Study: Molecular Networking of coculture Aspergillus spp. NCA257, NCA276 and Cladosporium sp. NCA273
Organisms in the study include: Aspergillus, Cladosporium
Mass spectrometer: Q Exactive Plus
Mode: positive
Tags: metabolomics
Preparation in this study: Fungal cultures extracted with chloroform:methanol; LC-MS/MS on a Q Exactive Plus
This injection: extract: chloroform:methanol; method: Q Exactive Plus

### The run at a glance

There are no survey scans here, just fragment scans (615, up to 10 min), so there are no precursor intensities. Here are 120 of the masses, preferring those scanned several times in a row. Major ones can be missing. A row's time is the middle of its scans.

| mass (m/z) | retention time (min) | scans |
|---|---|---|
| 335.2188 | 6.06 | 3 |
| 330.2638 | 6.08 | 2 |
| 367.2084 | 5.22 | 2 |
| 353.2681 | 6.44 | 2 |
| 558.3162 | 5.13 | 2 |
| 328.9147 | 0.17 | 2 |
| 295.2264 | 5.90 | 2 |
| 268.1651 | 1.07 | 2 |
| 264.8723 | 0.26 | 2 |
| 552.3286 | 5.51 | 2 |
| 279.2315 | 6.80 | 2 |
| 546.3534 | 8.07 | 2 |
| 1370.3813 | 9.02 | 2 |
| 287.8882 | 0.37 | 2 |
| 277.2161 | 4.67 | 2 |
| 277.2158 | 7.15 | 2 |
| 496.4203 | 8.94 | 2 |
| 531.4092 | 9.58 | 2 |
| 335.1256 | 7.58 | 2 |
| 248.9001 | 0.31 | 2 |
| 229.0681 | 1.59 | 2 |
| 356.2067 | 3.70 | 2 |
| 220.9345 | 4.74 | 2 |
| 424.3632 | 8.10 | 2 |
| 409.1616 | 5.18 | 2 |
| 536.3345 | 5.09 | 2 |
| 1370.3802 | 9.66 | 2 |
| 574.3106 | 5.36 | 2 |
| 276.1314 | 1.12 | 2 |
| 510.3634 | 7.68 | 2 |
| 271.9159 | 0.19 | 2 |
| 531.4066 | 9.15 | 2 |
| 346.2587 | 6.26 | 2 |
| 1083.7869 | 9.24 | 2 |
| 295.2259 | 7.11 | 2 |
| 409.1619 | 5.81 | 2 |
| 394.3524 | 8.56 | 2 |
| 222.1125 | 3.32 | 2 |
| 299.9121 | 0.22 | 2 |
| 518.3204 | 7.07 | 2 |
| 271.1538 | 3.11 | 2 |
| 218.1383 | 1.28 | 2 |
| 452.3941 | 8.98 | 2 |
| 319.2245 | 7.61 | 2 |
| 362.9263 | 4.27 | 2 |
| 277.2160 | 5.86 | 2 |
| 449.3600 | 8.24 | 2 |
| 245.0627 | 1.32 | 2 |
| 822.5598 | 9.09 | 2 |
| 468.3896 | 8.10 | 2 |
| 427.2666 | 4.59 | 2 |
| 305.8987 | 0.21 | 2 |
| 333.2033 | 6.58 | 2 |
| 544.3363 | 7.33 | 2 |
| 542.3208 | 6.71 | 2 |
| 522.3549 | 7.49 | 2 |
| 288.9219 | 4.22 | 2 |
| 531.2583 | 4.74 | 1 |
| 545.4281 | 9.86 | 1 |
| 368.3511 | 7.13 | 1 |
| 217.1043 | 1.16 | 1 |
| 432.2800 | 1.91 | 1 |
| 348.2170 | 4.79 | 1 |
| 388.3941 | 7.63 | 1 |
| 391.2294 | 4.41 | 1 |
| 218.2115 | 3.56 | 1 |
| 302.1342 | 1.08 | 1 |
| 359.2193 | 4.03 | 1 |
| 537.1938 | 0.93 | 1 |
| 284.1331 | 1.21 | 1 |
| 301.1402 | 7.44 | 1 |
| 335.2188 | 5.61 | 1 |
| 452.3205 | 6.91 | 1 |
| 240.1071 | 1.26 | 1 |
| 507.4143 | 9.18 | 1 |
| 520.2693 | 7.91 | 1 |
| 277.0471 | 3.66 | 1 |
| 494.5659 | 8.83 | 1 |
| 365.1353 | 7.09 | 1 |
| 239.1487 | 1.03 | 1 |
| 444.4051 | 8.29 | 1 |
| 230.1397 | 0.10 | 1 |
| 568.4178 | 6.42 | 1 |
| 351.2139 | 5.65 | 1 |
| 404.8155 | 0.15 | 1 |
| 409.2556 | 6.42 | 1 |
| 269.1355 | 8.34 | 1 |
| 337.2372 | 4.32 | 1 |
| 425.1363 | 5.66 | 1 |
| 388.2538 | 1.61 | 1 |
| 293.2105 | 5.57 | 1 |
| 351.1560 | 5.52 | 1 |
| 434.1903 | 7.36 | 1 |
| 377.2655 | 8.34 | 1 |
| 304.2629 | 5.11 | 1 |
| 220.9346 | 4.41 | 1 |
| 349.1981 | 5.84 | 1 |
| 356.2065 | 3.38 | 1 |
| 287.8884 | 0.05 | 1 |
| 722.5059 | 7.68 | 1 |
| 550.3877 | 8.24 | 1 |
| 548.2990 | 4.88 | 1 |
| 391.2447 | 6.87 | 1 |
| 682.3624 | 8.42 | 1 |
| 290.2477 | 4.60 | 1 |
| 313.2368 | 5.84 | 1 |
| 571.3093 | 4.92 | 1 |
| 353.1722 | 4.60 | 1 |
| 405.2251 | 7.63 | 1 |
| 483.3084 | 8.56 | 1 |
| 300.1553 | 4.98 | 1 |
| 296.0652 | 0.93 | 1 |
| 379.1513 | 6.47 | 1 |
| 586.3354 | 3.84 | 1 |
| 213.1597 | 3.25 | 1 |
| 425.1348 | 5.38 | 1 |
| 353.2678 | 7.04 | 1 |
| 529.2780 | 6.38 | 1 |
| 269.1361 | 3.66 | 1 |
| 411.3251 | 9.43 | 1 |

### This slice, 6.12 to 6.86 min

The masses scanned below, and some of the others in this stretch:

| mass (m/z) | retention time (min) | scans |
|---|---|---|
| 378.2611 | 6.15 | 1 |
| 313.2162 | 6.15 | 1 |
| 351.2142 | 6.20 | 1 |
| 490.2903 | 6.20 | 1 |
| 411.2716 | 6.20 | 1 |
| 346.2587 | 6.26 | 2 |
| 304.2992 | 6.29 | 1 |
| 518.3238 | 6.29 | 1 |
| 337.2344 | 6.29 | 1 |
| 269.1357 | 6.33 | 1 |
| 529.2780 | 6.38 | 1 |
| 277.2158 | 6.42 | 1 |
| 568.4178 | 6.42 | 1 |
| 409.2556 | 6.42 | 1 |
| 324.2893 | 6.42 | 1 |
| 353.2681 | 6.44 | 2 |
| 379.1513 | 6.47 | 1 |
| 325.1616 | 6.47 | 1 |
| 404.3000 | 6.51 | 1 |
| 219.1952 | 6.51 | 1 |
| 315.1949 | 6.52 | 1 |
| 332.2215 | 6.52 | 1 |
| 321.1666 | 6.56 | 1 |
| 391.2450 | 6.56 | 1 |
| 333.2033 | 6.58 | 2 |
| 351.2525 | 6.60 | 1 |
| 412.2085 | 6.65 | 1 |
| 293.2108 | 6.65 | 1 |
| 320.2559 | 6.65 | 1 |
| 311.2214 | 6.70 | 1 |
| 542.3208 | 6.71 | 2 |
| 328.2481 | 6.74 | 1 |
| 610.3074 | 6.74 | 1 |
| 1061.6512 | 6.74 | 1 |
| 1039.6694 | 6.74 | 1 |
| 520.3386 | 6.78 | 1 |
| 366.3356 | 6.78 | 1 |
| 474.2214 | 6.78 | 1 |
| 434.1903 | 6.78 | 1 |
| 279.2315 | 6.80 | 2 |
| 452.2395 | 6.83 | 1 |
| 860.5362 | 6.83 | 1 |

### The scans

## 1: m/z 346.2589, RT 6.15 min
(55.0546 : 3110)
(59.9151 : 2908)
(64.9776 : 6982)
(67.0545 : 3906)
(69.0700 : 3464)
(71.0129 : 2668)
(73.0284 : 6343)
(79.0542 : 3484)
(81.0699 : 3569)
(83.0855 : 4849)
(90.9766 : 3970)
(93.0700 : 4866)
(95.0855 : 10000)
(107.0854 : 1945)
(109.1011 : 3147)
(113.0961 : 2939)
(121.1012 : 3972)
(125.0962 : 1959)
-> Peaks explained: 95.0855 C7H11+, 73.0284 C3H5O2+. Tentative composition C18H36NO5+.

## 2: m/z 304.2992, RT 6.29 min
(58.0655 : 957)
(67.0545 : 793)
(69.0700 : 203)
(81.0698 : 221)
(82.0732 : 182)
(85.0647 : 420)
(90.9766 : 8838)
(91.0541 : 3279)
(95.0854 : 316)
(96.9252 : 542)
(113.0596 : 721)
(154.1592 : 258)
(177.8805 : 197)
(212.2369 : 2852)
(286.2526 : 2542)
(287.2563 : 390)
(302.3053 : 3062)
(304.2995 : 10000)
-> Peaks explained: 212.2369 C14H30N+, 91.0541 C7H7+, 58.0655 C3H8N+. Tentative composition C21H38N+.

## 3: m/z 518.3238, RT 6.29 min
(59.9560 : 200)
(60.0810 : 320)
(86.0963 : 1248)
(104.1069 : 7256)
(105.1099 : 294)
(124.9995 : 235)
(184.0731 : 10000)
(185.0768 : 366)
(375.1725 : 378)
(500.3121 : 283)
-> Assigned ions: 184.0731 C5H15NO4P+, 104.1069 C5H14NO+, 86.0963 C5H12N+. lysophosphatidylcholine; LPC 18:3; C26H48NO7P; [M+H]+.

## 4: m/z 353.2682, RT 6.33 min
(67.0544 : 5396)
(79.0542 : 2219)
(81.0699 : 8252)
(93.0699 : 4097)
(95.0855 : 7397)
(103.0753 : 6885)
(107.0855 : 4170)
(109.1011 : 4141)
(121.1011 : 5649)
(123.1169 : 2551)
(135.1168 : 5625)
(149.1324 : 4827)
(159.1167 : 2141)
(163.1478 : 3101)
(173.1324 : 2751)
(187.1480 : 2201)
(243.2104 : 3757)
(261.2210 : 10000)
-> Fragments: 261.2210 C18H29O+, 95.0855 C7H11+, 81.0699 C6H9+. A weak lead: MG 18:3, C21H36O4, [M+H]+.

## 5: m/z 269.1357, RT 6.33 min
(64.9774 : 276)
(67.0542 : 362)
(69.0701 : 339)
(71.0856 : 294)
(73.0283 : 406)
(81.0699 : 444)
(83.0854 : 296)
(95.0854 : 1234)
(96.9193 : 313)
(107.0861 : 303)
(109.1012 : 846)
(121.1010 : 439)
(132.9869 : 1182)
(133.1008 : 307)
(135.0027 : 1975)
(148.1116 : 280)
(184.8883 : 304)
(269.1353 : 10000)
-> Tentative composition C12H22NaO5+. The call may need more than this one scan.

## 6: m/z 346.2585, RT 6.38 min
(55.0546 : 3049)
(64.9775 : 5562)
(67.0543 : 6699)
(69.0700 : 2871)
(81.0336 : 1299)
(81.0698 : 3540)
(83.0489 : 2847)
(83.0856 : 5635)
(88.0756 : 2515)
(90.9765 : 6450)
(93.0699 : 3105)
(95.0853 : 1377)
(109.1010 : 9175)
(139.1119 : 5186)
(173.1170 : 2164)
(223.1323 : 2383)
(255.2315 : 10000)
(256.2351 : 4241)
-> Tentative composition C18H36NO5+.

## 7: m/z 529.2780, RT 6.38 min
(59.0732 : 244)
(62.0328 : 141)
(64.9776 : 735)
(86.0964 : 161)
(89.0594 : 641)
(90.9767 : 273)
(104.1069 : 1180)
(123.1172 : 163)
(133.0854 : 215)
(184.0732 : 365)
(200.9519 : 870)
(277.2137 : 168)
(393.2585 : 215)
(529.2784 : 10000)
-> Small ions: 123.1172 C9H15+, 104.1069 C5H14NO+, 89.0594 C4H9O2+, 86.0964 C5H12N+.

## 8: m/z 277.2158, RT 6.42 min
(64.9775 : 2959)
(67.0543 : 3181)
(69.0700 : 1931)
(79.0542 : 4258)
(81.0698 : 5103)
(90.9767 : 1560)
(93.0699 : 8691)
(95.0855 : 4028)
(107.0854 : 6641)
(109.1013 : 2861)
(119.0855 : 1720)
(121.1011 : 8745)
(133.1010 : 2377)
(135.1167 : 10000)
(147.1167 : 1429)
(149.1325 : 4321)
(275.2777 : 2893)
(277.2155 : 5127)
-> Assigned product ions: 135.1167 C10H15+, 121.1011 C9H13+, 107.0854 C8H11+, 93.0699 C7H9+. Composition C18H29O2+; not identified further. Class: Fatty Acyls.

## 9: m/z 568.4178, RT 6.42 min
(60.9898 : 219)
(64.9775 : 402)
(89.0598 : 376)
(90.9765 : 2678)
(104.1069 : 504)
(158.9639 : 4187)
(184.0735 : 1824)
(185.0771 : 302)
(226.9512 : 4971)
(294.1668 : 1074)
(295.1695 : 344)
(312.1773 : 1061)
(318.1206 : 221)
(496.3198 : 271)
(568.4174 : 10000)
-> Small ions: 104.1069 C5H14NO+, 89.0598 C4H9O2+.

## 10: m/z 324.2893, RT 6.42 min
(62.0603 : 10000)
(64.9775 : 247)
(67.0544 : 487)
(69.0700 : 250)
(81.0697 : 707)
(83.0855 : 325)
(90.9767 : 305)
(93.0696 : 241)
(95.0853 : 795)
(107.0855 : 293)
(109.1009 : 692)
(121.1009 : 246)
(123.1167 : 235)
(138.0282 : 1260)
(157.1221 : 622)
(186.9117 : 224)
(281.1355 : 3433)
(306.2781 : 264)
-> Assigned product ions: 109.1009 C8H13+, 95.0853 C7H11+, 81.0697 C6H9+, 62.0603 C2H8NO+. Lipid: NAE 18:2 (C20H37NO2, [M+H]+). The chain is known only by its carbons and double bonds.

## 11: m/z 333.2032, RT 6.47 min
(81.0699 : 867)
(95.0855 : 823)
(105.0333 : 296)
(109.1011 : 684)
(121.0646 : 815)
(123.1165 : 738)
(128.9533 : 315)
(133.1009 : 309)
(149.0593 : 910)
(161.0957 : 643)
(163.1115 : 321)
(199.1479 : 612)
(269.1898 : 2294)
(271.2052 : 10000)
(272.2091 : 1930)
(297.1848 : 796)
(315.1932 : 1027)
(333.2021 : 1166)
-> Neutral losses: H2O to 315.1932. Small ions: 123.1165 C9H15+, 109.1011 C8H13+, 95.0855 C7H11+, 81.0699 C6H9+.

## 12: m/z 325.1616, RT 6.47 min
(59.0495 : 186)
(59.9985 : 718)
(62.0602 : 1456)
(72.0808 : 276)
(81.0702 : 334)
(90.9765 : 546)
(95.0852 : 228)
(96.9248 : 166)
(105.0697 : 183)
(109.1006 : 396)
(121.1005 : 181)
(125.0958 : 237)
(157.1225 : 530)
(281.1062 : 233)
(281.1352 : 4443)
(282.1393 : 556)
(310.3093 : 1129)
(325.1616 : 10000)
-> Tentative composition C15H26NaO6+. The call may need more than this one scan.

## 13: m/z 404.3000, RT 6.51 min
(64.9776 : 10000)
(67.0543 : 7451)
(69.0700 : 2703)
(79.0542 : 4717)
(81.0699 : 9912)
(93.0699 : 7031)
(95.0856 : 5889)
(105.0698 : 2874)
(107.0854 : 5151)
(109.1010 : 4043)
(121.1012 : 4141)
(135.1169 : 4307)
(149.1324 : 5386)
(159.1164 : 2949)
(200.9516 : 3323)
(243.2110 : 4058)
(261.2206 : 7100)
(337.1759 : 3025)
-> Peaks explained: 81.0699 C6H9+, 67.0543 C5H7+. C21H42NO6+; most likely C21H38O6 as [M+NH4]+. No structure assigned.

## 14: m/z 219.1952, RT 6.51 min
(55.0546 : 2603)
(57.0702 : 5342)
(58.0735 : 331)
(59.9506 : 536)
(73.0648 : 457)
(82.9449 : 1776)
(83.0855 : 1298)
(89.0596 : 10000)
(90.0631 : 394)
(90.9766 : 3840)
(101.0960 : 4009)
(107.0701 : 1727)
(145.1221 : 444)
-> Peaks explained: 101.0960 C6H13O+, 57.0702 C4H9+, 55.0546 C4H7+. [M+H]+ of C12H26O3, probably 1-[2-(2-butoxyethoxy)ethoxy]butane, CCCCOCCOCCOCCCC. Class: Organooxygen compounds.
Chance of each structure for C12H26O3 [M+H]+: 0.70 1-[2-(2-butoxyethoxy)ethoxy]butane, CCCCOCCOCCOCCCC; 0.30 not listed

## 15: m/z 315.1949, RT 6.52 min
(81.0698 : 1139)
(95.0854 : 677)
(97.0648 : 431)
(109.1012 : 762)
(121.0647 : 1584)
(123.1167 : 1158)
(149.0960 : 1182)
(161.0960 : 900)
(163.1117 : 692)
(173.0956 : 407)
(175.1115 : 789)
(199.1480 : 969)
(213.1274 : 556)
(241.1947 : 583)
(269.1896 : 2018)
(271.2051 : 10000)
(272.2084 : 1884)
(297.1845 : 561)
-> Assigned ions: 271.2051 C19H27O+, 269.1896 C19H25O+. Composition C20H27O3+; not identified further.

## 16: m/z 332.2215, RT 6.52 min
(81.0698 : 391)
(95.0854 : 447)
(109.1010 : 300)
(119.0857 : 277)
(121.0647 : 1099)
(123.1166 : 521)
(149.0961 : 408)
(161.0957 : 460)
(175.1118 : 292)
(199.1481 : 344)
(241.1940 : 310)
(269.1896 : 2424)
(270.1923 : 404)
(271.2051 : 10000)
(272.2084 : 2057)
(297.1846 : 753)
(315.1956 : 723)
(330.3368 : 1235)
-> Assigned ions: 315.1956 C20H27O3+, 297.1846 C20H25O2+, 271.2051 C19H27O+, 269.1896 C19H25O+, 123.1166 C9H15+, 121.0647 C8H9O+. Composition C20H30NO3+; not identified further.

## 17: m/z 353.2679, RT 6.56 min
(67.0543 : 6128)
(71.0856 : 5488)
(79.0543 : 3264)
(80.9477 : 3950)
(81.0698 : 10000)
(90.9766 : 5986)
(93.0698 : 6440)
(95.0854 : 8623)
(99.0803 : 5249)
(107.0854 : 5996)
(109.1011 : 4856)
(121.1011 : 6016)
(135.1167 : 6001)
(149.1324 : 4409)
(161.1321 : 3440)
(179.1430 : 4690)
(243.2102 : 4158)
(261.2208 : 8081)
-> A weak lead: MG 18:3, C21H36O4, [M+H]+.

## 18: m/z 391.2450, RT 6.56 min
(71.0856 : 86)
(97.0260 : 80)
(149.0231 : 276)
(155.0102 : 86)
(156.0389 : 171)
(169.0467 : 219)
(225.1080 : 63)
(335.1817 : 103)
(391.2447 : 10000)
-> Fragment formulas: 335.1817 C17H28NaO5+, 169.0467 C6H10NaO4+, 149.0231 C8H5O3+, 97.0260 C3H6NaO2+, 71.0856 C5H11+. Tentative composition C21H36NaO5+.
Chance of each structure for C21H36O5 [M+Na]+: 0.11 CCCCCCCc1ccc(OCCOCCOCCOCCO)cc1 (in silico); 0.89 not listed

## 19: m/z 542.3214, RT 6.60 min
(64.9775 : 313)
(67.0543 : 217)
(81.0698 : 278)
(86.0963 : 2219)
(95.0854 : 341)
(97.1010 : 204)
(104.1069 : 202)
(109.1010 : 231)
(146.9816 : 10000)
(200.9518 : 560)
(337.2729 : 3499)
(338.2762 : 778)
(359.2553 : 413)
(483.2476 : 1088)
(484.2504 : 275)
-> Assigned ions: 483.2476 C23H41NaO7P+, 359.2553 C21H36NaO3+, 337.2729 C21H37O3+, 146.9816 C2H5NaO4P+, 86.0963 C5H12N+. C26H50NNaO7P+; most likely C26H50NO7P as [M+Na]+. No structure assigned. Class: Glycerophospholipids.

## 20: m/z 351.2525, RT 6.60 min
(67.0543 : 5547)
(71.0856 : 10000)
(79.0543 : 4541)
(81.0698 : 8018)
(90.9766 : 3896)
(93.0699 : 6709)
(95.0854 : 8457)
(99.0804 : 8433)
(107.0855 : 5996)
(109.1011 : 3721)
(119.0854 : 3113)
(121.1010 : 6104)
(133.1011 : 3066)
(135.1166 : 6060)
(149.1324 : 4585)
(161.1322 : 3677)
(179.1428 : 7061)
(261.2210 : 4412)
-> Assigned ions: 179.1428 C12H19O+, 99.0804 C6H11O+, 95.0854 C7H11+, 93.0699 C7H9+, 81.0698 C6H9+, 71.0856 C5H11+. Composition C21H35O4+; not identified further.

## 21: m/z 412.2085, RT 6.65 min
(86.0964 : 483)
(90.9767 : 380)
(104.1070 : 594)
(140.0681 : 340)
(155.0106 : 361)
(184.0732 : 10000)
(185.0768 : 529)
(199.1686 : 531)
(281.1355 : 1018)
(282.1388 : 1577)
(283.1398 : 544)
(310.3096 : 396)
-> Tentative composition C17H35NO8P+.

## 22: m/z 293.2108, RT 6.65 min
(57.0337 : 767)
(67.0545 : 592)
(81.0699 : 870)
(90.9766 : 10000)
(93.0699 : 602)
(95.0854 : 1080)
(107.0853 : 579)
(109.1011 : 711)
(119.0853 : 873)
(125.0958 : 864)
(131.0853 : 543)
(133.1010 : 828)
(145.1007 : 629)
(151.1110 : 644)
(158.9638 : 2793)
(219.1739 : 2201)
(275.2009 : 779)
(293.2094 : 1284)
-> Fragment formulas: 219.1739 C15H23O+, 95.0854 C7H11+. Composition C18H29O3+; not identified further. Some main peaks are unassigned, so the spectrum may be mixed.

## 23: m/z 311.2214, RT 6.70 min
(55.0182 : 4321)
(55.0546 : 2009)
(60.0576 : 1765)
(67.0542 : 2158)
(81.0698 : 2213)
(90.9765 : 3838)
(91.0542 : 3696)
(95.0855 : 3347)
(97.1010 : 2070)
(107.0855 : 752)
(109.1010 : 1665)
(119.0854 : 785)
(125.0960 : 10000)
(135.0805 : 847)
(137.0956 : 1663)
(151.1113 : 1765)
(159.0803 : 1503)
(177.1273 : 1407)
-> Assigned product ions: 125.0960 C8H13O+, 95.0855 C7H11+, 91.0542 C7H7+, 55.0182 C3H3O+. Composition C18H31O4+; not identified further.

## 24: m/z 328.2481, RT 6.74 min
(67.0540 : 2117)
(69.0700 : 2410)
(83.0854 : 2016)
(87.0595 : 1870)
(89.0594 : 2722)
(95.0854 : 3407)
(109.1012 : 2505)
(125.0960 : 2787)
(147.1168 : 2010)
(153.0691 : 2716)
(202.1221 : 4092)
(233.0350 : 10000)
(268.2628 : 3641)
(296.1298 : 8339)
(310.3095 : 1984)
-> Composition C18H34NO4+; not identified further. This ion alone may not settle the call.

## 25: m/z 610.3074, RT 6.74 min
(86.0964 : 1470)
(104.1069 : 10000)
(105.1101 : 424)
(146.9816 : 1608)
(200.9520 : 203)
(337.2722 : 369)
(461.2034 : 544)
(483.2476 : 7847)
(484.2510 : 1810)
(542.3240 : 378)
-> Small ions: 104.1069 C5H14NO+, 86.0964 C5H12N+.

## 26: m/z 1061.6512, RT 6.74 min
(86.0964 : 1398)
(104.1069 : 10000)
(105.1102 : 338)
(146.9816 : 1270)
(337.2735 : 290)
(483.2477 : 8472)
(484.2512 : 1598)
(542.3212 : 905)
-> Fragments: 146.9816 C2H5NaO4P+, 104.1069 C5H14NO+, 86.0964 C5H12N+. Composition C52H100N2NaO14P2+; not identified further. Class: Glycerophospholipids.

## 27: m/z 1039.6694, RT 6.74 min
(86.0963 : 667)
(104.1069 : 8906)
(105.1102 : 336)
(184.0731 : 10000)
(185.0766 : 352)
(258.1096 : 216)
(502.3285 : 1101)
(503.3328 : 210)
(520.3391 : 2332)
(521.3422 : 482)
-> Elutes with scan 19, and together they fit one molecule, C26H50NO7P, as [M+Na]+ there and [2M+H]+ here. The ion is then C52H101N2O14P2+.

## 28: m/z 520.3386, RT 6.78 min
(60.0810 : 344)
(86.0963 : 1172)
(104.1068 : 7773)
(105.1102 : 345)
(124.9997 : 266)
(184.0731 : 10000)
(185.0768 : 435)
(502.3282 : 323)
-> Comes out with scan 19, and together they fit one molecule, C26H50NO7P, as [M+Na]+ there and [M+H]+ here. Assigned ions: 184.0731 C5H15NO4P+, 104.1068 C5H14NO+, 86.0963 C5H12N+. Lipid: LPC 18:2 (C26H50NO7P, [M+H]+). Double-bond position and branching are not determined.

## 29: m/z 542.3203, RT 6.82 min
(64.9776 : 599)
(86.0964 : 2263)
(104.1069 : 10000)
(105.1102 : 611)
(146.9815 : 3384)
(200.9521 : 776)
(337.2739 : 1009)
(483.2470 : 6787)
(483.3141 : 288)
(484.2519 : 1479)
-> Appears at about the same time as scan 28, and the two masses fit one molecule, C26H50NO7P, as [M+H]+ there and [M+Na]+ here. That would make the ion C26H50NNaO7P+.

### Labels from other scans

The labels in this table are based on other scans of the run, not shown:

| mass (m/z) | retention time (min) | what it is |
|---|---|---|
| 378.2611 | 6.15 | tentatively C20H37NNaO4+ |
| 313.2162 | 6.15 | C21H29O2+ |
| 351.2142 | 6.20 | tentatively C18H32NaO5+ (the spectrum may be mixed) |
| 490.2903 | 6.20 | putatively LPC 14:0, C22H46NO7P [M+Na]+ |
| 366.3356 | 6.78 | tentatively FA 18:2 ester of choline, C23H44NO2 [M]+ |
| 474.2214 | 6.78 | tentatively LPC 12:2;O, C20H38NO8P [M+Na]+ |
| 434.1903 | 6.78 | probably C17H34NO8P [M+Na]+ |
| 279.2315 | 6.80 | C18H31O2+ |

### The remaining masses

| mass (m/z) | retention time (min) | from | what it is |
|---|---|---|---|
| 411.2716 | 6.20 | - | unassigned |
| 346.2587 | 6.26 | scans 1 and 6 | tentatively C18H36NO5+ |
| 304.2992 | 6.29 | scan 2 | tentatively C21H38N+ |
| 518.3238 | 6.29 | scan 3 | LPC 18:3, C26H48NO7P [M+H]+ |
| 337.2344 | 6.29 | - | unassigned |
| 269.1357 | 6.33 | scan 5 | tentatively C12H22NaO5+ |
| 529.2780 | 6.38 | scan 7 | unassigned |
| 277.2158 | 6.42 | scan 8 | C18H29O2+ |
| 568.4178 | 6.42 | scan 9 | unassigned |
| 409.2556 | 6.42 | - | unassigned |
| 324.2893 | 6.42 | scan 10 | NAE 18:2, C20H37NO2 [M+H]+ |
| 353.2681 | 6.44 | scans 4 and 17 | tentatively MG 18:3, C21H36O4 [M+H]+ |
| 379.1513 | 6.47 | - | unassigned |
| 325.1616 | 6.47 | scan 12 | tentatively C15H26NaO6+ |
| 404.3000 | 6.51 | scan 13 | probably C21H38O6 [M+NH4]+ |
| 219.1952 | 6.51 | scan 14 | likely 1-[2-(2-butoxyethoxy)ethoxy]butane, C12H26O3 [M+H]+, usually a lab contaminant |
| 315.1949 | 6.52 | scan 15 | C20H27O3+ |
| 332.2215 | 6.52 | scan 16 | C20H30NO3+ |
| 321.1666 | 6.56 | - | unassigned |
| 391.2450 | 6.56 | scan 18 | tentatively C21H36NaO5+ |
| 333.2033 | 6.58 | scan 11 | unassigned |
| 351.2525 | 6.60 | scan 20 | C21H35O4+ |
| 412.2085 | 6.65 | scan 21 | tentatively C17H35NO8P+ |
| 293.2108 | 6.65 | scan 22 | probably C18H29O3+ (the spectrum may be mixed) |
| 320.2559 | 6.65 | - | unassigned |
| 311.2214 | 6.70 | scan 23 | C18H31O4+ |
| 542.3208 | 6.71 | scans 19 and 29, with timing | probably [M+Na]+ of the molecule that gives 520.3386 (LPC 18:2) |
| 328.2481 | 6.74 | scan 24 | probably C18H34NO4+ |
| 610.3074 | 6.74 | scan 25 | unassigned |
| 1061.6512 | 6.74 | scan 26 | C52H100N2NaO14P2+ |
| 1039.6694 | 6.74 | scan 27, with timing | probably [2M+H]+ of the molecule that gives 520.3386 (LPC 18:2) |
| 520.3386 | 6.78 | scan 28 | LPC 18:2, C26H50NO7P [M+H]+ |
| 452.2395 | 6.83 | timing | probably [M+H]+ of the molecule that gives 474.2214 (tentatively LPC 12:2;O) |
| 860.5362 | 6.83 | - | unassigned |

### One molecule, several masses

- At 6.78 min, 3 masses probably come from one molecule, LPC 18:2 (C26H50NO7P): 520.3386 [M+H]+, 542.3208 [M+Na]+ and 1039.6694 [2M+H]+.
- At 6.78 min, 2 masses probably come from one molecule, tentatively LPC 12:2;O (C20H38NO8P): 474.2214 [M+Na]+ and 452.2395 [M+H]+.